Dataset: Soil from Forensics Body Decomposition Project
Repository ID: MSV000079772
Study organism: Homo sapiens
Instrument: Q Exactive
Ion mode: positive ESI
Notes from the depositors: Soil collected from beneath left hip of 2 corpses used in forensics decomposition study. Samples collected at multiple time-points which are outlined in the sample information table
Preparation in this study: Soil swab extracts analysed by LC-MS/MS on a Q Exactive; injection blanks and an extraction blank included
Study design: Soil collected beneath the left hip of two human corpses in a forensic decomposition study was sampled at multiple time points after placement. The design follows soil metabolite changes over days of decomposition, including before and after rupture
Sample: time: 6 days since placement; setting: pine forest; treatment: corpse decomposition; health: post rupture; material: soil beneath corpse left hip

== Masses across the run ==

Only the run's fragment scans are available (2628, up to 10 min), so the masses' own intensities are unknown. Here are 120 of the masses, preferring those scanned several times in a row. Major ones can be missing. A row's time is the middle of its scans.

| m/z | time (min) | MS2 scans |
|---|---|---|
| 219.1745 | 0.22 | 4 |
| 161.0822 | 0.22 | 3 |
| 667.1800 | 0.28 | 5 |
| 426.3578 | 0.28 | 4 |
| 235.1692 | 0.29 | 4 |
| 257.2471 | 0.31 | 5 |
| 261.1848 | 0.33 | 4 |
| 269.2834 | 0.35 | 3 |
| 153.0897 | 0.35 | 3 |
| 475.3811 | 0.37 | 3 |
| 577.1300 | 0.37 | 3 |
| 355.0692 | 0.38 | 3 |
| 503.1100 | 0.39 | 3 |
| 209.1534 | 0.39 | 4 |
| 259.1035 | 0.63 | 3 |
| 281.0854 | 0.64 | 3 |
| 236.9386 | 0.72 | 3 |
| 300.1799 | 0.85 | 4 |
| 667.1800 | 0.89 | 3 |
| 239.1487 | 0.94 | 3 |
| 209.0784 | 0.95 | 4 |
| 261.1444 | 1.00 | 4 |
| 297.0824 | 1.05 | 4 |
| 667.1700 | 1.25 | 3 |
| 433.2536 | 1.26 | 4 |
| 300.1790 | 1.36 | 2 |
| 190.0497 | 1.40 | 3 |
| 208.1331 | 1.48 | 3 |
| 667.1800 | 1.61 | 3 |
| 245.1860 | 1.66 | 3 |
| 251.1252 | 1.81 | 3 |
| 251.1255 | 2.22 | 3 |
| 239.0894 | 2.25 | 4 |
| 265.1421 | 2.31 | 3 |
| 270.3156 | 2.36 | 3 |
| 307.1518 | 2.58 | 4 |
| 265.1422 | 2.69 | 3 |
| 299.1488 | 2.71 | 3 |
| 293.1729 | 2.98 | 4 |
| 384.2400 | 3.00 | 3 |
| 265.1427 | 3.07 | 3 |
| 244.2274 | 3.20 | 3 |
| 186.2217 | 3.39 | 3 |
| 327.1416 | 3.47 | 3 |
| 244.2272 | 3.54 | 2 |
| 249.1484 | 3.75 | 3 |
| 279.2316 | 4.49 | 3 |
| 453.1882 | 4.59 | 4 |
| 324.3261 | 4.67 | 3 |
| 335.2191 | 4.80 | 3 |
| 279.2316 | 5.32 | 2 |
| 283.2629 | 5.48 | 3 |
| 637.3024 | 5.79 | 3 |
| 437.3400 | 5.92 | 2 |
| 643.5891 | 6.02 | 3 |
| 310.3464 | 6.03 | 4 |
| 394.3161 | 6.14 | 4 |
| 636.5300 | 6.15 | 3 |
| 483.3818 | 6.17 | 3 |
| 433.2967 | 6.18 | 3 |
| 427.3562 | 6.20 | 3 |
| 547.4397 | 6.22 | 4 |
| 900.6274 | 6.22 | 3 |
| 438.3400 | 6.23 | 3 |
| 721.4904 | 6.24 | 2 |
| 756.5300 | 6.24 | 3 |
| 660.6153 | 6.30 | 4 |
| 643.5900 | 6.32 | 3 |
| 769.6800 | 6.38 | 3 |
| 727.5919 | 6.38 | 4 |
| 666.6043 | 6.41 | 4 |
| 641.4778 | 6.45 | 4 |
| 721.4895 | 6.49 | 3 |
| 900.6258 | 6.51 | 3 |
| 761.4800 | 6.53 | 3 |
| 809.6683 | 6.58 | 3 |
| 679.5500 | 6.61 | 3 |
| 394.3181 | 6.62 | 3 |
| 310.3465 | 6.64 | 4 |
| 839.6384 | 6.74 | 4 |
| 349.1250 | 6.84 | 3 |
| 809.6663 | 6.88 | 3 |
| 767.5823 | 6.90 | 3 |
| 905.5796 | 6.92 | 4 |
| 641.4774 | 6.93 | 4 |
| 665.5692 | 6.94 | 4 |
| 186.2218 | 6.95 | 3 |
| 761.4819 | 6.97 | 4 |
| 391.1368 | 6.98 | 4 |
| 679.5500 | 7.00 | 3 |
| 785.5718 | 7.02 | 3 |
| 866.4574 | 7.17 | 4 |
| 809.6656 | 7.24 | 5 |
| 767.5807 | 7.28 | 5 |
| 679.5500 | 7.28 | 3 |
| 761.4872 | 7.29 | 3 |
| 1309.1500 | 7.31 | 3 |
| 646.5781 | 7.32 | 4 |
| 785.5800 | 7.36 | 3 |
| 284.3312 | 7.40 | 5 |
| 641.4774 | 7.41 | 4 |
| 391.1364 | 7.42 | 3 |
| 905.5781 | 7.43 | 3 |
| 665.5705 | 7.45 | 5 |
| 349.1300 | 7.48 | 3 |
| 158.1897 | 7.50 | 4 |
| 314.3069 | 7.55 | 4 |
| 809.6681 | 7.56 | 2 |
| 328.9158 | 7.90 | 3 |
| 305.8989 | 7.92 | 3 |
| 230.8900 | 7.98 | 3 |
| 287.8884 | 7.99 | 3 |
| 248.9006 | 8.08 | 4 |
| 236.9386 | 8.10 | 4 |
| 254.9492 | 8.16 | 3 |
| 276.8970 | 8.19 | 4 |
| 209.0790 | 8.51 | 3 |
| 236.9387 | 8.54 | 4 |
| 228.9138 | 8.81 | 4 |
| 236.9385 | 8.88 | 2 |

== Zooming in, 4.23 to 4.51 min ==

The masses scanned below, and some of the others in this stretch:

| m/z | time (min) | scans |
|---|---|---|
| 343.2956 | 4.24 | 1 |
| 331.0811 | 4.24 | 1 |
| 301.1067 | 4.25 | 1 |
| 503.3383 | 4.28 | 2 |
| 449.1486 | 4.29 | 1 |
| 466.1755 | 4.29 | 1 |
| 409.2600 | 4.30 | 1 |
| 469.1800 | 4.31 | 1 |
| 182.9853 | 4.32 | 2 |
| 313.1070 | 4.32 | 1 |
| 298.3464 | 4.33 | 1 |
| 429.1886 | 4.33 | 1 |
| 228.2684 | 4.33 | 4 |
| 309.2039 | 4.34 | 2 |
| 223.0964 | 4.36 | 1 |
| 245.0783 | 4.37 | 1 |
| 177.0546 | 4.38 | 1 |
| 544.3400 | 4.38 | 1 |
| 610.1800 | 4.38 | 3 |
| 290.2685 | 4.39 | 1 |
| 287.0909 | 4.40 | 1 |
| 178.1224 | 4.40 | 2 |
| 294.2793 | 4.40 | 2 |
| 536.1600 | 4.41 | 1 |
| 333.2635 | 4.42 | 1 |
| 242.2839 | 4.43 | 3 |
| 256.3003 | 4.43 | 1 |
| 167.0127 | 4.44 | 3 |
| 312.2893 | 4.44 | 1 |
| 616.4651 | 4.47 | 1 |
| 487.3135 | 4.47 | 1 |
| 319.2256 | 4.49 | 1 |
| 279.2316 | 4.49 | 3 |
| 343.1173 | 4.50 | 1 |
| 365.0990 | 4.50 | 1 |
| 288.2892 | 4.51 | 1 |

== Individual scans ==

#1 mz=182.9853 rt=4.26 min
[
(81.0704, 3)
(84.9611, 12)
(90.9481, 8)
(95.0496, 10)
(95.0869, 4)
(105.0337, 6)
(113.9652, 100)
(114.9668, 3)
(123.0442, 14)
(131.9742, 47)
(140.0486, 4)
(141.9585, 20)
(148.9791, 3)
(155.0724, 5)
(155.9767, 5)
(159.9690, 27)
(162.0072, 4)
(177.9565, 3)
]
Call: Likely inorganic or metal-containing ion. Confidence 0.80.

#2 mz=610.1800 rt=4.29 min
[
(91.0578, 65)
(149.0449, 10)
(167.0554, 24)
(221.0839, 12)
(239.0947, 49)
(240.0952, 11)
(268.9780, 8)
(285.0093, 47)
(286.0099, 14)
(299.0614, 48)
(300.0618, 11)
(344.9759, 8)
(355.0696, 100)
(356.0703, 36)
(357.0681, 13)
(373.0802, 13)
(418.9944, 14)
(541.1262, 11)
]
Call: Likely siloxane background ion. Confidence 0.95.

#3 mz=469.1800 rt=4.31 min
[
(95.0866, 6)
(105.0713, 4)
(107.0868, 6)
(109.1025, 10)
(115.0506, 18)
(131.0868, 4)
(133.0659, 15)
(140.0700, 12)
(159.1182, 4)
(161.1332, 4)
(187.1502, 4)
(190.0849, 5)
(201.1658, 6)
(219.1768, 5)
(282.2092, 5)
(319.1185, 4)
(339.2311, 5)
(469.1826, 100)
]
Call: Ion formula probably C24H30NaO8+. A better scan would help confirm this.

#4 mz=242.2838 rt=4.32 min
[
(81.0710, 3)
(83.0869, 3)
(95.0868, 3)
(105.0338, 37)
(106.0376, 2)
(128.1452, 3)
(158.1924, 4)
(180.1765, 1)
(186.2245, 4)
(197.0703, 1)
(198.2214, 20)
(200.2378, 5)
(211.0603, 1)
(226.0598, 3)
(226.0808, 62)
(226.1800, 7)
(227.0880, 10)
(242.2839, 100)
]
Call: Ion formula probably C16H36N+. This spectrum alone may not be enough to confirm it.

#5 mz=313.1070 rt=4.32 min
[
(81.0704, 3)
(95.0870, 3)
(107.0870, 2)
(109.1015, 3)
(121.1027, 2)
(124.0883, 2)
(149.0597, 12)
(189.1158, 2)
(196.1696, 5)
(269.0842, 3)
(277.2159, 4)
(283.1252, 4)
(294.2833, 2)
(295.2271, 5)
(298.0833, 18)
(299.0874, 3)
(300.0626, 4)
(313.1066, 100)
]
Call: Likely formula C18H16O5 ([M+H]+, ion C18H17O5+).

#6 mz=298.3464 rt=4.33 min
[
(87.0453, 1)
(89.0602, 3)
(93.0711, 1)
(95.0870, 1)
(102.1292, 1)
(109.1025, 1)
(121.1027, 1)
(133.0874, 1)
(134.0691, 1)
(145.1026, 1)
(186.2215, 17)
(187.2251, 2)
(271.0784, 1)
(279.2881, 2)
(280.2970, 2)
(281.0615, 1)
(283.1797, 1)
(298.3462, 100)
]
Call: Ion formula probably C20H44N+. Confidence 0.66. Likely class: Organonitrogen compounds.
Peaks:
186.2215 C12H28N+
298.3462 C20H44N+ precursor

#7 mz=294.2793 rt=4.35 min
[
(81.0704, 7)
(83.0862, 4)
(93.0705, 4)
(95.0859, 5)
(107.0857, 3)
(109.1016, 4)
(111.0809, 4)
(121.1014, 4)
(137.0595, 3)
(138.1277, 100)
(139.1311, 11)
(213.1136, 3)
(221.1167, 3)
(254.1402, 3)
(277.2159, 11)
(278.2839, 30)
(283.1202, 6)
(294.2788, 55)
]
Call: Ion formula probably C19H36NO+. A better scan would help confirm this. Confidence 0.81.
Peaks:
81.0704 C6H9+
95.0859 C7H11+
109.1016 C8H13+
121.1014 C9H13+
138.1277 C9H16N+
294.2788 C19H36NO+ precursor

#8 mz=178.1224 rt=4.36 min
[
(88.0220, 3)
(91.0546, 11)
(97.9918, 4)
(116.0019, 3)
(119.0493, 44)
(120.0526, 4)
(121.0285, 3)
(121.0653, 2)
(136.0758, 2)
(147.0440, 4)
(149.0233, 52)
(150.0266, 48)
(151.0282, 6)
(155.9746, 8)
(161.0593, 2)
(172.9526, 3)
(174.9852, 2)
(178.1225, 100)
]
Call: Ion formula probably C11H16NO+.

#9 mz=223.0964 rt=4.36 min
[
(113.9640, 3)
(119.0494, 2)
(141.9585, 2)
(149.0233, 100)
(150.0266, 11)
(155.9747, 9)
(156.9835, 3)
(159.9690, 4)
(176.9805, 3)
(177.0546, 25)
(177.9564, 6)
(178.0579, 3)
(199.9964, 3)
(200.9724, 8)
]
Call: [M+H]+ of C12H14O4: Diethyl phthalate, CCOC(=O)c1ccccc1C(=O)OCC. Confidence 0.91.
Peaks:
149.0233 C8H5O3+ (C4H10O lost)
177.0546 C10H9O3+ (C2H6O lost)
Chance of each structure for C12H14O4 [M+H]+:
Diethyl phthalate, CCOC(=O)c1ccccc1C(=O)OCC: 0.91
something else: 0.09

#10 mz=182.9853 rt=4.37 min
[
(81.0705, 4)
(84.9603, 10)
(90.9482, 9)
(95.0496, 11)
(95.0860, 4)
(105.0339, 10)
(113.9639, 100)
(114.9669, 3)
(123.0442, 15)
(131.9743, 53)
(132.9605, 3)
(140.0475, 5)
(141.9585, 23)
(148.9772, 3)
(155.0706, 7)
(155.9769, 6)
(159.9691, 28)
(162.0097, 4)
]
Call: Likely inorganic or metal-containing ion. Confidence 0.80.

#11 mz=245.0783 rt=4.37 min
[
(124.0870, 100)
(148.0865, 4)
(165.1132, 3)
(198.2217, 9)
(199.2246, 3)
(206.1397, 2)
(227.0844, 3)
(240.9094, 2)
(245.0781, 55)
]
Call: Comes out with scan 9, and the two masses fit one molecule, C12H14O4, as [M+H]+ there and [M+Na]+ here. So this ion is probably C12H14NaO4+.

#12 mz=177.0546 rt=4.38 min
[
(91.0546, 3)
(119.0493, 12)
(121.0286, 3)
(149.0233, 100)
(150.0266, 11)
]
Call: The ion is C10H9O3+. May be an in-source fragment. Confidence 0.96.
Peaks:
119.0493 C8H7O+ (C2H2O2 lost)
149.0233 C8H5O3+ (C2H4 lost)

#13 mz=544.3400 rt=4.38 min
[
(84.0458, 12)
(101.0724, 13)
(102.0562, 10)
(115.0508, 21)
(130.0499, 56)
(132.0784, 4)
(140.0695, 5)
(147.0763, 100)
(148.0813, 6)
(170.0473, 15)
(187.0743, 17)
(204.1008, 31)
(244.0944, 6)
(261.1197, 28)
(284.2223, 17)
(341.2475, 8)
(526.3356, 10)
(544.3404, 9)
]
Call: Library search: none. Formula: undetermined. Fragments with one fitting formula: 147.0763 C5H11N2O3+, 130.0499 C5H8NO3+.

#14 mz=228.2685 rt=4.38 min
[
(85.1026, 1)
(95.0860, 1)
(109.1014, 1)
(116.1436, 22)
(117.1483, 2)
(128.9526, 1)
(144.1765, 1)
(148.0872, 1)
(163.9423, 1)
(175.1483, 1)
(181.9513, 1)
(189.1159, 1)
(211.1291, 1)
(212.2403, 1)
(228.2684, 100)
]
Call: The ion is C15H34N+. A better scan would help confirm this. Confidence 0.98.
Peaks:
116.1436 C7H18N+
228.2684 C15H34N+ precursor

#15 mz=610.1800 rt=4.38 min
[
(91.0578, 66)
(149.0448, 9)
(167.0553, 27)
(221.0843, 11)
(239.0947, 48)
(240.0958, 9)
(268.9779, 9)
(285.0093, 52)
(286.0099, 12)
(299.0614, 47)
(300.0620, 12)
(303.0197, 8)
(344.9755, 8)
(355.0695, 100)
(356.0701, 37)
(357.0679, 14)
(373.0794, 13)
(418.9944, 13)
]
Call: Likely siloxane background ion. Confidence 0.95.

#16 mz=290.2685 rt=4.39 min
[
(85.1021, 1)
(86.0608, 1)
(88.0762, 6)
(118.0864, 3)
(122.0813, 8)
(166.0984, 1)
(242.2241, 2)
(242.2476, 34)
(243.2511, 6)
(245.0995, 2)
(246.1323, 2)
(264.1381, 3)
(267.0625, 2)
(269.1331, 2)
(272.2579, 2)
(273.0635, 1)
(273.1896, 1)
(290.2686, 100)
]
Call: Likely formula C16H35NO3 ([M+H]+, ion C16H36NO3+). Confidence 0.78. Likely class: Organonitrogen compounds.
Peaks:
88.0762 C4H10NO+
118.0864 C5H12NO2+
122.0813 C4H12NO3+
242.2476 C15H32NO+ (CH4O2 lost)
272.2579 C16H34NO2+ (H2O lost)
290.2686 C16H36NO3+ precursor
Chance of each structure for C16H35NO3 [M+H]+:
N,N-bis(2-hydroxyethyl)dodecan-1-amine oxide, CCCCCCCCCCCC[N+]([O-])(CCO)CCO: 0.46
something else: 0.54

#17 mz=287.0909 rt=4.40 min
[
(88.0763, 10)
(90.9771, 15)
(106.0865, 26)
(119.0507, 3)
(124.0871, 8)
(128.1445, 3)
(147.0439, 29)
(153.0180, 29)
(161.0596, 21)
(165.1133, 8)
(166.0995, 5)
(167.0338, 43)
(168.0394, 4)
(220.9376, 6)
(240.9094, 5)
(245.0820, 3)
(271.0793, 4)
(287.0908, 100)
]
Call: Tentatively COc1cc(O)cc2c1C(=O)CC(c1ccc(O)cc1)O2 or a related isomer (C16H14O5, [M+H]+). Confidence 0.56. Likely class: Flavonoids.
Peaks:
147.0439 C9H7O2+
153.0180 C7H5O4+
161.0596 C10H9O2+
167.0338 C8H7O4+
245.0820 C14H13O4+ (C2H2O lost)
287.0908 C16H15O5+ precursor
Chance of each structure for C16H14O5 [M+H]+:
COc1cc(O)cc2c1C(=O)CC(c1ccc(O)cc1)O2: 0.14
Sakuranetin, COc1cc(O)c2c(c1)OC(c1ccc(O)cc1)CC2=O: 0.10
isosakuranetin, COc1ccc(C2CC(=O)c3c(O)cc(O)cc3O2)cc1: 0.06
Poriol, Cc1c(O)cc2c(c1O)C(=O)CC(c1ccc(O)cc1)O2: 0.03
something else: 0.67

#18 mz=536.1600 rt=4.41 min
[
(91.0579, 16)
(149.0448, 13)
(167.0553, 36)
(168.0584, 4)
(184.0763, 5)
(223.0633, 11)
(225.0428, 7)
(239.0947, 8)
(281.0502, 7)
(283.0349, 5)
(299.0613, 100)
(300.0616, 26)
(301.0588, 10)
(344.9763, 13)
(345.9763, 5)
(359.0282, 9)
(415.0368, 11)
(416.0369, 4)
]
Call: Likely siloxane background ion. Confidence 0.95.

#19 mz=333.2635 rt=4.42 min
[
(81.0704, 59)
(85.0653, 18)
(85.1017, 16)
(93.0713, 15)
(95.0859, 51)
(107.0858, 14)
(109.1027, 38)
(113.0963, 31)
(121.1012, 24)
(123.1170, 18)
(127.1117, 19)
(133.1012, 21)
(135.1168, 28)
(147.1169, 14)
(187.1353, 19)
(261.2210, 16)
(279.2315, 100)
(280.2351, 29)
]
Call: Likely formula C18H36O5 ([M+H]+, ion C18H37O5+). Confidence 1.00.
Peaks:
81.0704 C6H9+
85.0653 C5H9O+
85.1017 C6H13+
95.0859 C7H11+
107.0858 C8H11+
113.0963 C7H13O+
121.1012 C9H13+
123.1170 C9H15+
127.1117 C8H15O+
133.1012 C10H13+
135.1168 C10H15+
147.1169 C11H15+
261.2210 C18H29O+
279.2315 C18H31O2+ (3 H2O lost)
Chance of each structure for C18H36O5 [M+H]+:
9,11,12-trihydroxyoctadecanoic acid, CCCCCCC(O)C(O)CC(O)CCCCCCCC(=O)O: 0.09
10,11,12-trihydroxyoctadecanoic acid, CCCCCCC(O)C(O)C(O)CCCCCCCCC(=O)O: 0.06
9,10,12-trihydroxyoctadecanoic acid, CCCCCCC(O)CC(O)C(O)CCCCCCCC(=O)O: 0.05
something else: 0.80

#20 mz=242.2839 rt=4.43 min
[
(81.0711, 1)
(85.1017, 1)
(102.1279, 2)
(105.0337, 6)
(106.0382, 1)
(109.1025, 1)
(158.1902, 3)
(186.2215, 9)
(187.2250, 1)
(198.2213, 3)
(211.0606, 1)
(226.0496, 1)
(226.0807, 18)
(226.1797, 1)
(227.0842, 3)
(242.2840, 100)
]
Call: The ion is C16H36N+.

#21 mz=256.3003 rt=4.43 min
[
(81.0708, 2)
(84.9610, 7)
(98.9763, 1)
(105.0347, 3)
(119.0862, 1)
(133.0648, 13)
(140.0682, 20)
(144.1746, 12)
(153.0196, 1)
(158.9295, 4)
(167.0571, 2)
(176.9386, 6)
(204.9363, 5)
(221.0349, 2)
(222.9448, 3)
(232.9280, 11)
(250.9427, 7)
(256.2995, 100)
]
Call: Ion formula probably C17H38N+. This spectrum alone may not be enough to confirm it.

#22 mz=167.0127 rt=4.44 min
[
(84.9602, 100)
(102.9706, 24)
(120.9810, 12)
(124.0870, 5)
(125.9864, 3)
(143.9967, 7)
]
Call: Likely inorganic or metal-containing ion. Confidence 0.80.

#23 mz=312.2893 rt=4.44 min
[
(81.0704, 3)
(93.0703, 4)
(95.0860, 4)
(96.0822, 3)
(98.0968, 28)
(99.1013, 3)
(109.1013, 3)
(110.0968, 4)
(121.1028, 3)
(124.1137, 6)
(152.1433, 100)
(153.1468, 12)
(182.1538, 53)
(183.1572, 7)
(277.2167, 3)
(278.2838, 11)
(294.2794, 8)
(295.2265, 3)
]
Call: The ion is C19H38NO2+. Confidence 0.98.
Peaks:
95.0860 C7H11+
98.0968 C6H12N+
110.0968 C7H12N+
152.1433 C10H18N+
182.1538 C11H20NO+
294.2794 C19H36NO+ (H2O lost)

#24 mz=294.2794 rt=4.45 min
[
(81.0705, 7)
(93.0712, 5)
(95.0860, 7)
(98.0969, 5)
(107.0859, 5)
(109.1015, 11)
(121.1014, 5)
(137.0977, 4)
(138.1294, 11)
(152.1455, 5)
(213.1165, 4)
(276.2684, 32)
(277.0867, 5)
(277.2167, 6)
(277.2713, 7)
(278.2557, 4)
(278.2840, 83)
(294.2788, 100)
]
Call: The ion is C19H36NO+.

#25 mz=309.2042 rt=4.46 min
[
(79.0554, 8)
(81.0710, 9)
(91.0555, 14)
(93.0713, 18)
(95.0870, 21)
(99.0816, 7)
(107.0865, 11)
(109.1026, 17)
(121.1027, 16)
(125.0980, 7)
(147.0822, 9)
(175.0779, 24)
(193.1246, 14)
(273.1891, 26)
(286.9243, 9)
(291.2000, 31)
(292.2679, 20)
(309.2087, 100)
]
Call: The ion is C18H29O4+. A better scan would help confirm this.

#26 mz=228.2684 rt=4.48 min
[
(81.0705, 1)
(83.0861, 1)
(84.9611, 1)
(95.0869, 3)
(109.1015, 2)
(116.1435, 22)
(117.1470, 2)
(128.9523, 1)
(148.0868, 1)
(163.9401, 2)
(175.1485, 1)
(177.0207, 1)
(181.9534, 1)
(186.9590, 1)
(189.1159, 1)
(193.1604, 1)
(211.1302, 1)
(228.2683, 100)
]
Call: The ion is C15H34N+. A better scan would help confirm this. Confidence 0.95.
Peaks:
83.0861 C6H11+
116.1435 C7H18N+
228.2683 C15H34N+ precursor

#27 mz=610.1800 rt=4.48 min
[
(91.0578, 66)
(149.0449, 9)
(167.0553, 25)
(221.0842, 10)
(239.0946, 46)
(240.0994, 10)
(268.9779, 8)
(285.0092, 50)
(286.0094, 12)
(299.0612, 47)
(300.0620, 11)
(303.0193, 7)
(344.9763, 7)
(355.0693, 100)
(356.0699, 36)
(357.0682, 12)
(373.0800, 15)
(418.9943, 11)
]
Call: Likely siloxane background ion. Confidence 0.95.

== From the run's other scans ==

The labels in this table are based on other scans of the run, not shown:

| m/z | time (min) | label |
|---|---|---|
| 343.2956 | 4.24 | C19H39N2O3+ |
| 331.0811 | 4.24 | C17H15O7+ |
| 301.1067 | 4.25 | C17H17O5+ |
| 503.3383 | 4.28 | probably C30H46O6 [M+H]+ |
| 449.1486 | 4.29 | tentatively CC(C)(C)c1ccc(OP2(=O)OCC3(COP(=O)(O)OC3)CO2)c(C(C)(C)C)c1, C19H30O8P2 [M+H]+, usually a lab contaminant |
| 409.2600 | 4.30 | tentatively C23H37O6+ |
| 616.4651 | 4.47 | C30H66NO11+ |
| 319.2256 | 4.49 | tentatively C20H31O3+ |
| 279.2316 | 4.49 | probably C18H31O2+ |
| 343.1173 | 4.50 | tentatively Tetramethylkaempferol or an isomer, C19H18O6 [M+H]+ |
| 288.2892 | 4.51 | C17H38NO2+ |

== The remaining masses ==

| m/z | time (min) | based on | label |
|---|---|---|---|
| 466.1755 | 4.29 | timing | probably [M+NH4]+ of the molecule that gives 449.1486 (C19H30O8P2), usually a lab contaminant |
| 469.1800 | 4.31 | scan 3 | tentatively C24H30NaO8+ |
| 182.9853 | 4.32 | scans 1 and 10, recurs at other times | probably an inorganic or metal-containing ion (perhaps background, or a peak's tail) |
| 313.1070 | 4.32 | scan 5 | probably C18H16O5 [M+H]+ |
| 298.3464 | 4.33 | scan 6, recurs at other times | tentatively C20H44N+ (perhaps background, or a peak's tail) |
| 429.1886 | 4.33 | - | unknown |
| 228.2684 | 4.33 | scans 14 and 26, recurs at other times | probably C15H34N+ (perhaps background, or a peak's tail) |
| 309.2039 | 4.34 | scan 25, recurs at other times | probably C18H29O4+ (perhaps background, or a peak's tail) |
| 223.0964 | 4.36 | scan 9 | Diethyl phthalate, C12H14O4 [M+H]+, usually a lab contaminant |
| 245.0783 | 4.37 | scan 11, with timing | probably [M+Na]+ of the molecule that gives 223.0964 (Diethyl phthalate), usually a lab contaminant |
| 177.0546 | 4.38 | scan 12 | C10H9O3+ |
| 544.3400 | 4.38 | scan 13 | unknown |
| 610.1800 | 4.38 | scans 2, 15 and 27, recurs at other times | probably a siloxane background ion (perhaps background, or a peak's tail) |
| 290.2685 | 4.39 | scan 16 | probably C16H35NO3 [M+H]+ |
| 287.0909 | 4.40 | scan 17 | tentatively COc1cc(O)cc2c1C(=O)CC(c1ccc(O)cc1)O2 or an isomer, C16H14O5 [M+H]+ |
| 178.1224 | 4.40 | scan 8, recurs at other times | tentatively C11H16NO+ (perhaps background, or a peak's tail) |
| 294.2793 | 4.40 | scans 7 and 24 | tentatively C19H36NO+ |
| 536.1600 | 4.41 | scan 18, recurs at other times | probably a siloxane background ion (perhaps background, or a peak's tail) |
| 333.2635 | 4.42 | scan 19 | probably C18H36O5 [M+H]+ |
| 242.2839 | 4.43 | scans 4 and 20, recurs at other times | tentatively C16H36N+ (perhaps background, or a peak's tail) |
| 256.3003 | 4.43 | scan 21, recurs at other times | tentatively C17H38N+ (perhaps background, or a peak's tail) |
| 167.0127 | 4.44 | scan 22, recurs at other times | probably an inorganic or metal-containing ion (perhaps background, or a peak's tail) |
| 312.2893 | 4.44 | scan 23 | C19H38NO2+ |
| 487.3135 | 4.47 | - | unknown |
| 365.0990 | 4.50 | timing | probably [M+Na]+ of the molecule that gives 343.1173 (tentatively Tetramethylkaempferol or an isomer) |

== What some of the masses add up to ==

- At 4.29 min, 2 masses probably come from one molecule, tentatively CC(C)(C)c1ccc(OP2(=O)OCC3(COP(=O)(O)OC3)CO2)c(C(C)(C)C)c1 (C19H30O8P2), usually a lab contaminant: 449.1486 [M+H]+ and 466.1755 [M+NH4]+.
- At 4.36 min, 2 masses probably come from one molecule, Diethyl phthalate (C12H14O4), usually a lab contaminant: 223.0964 [M+H]+ and 245.0783 [M+Na]+.
- At 4.50 min, 2 masses probably come from one molecule, tentatively Tetramethylkaempferol or an isomer (C19H18O6): 343.1173 [M+H]+ and 365.0990 [M+Na]+.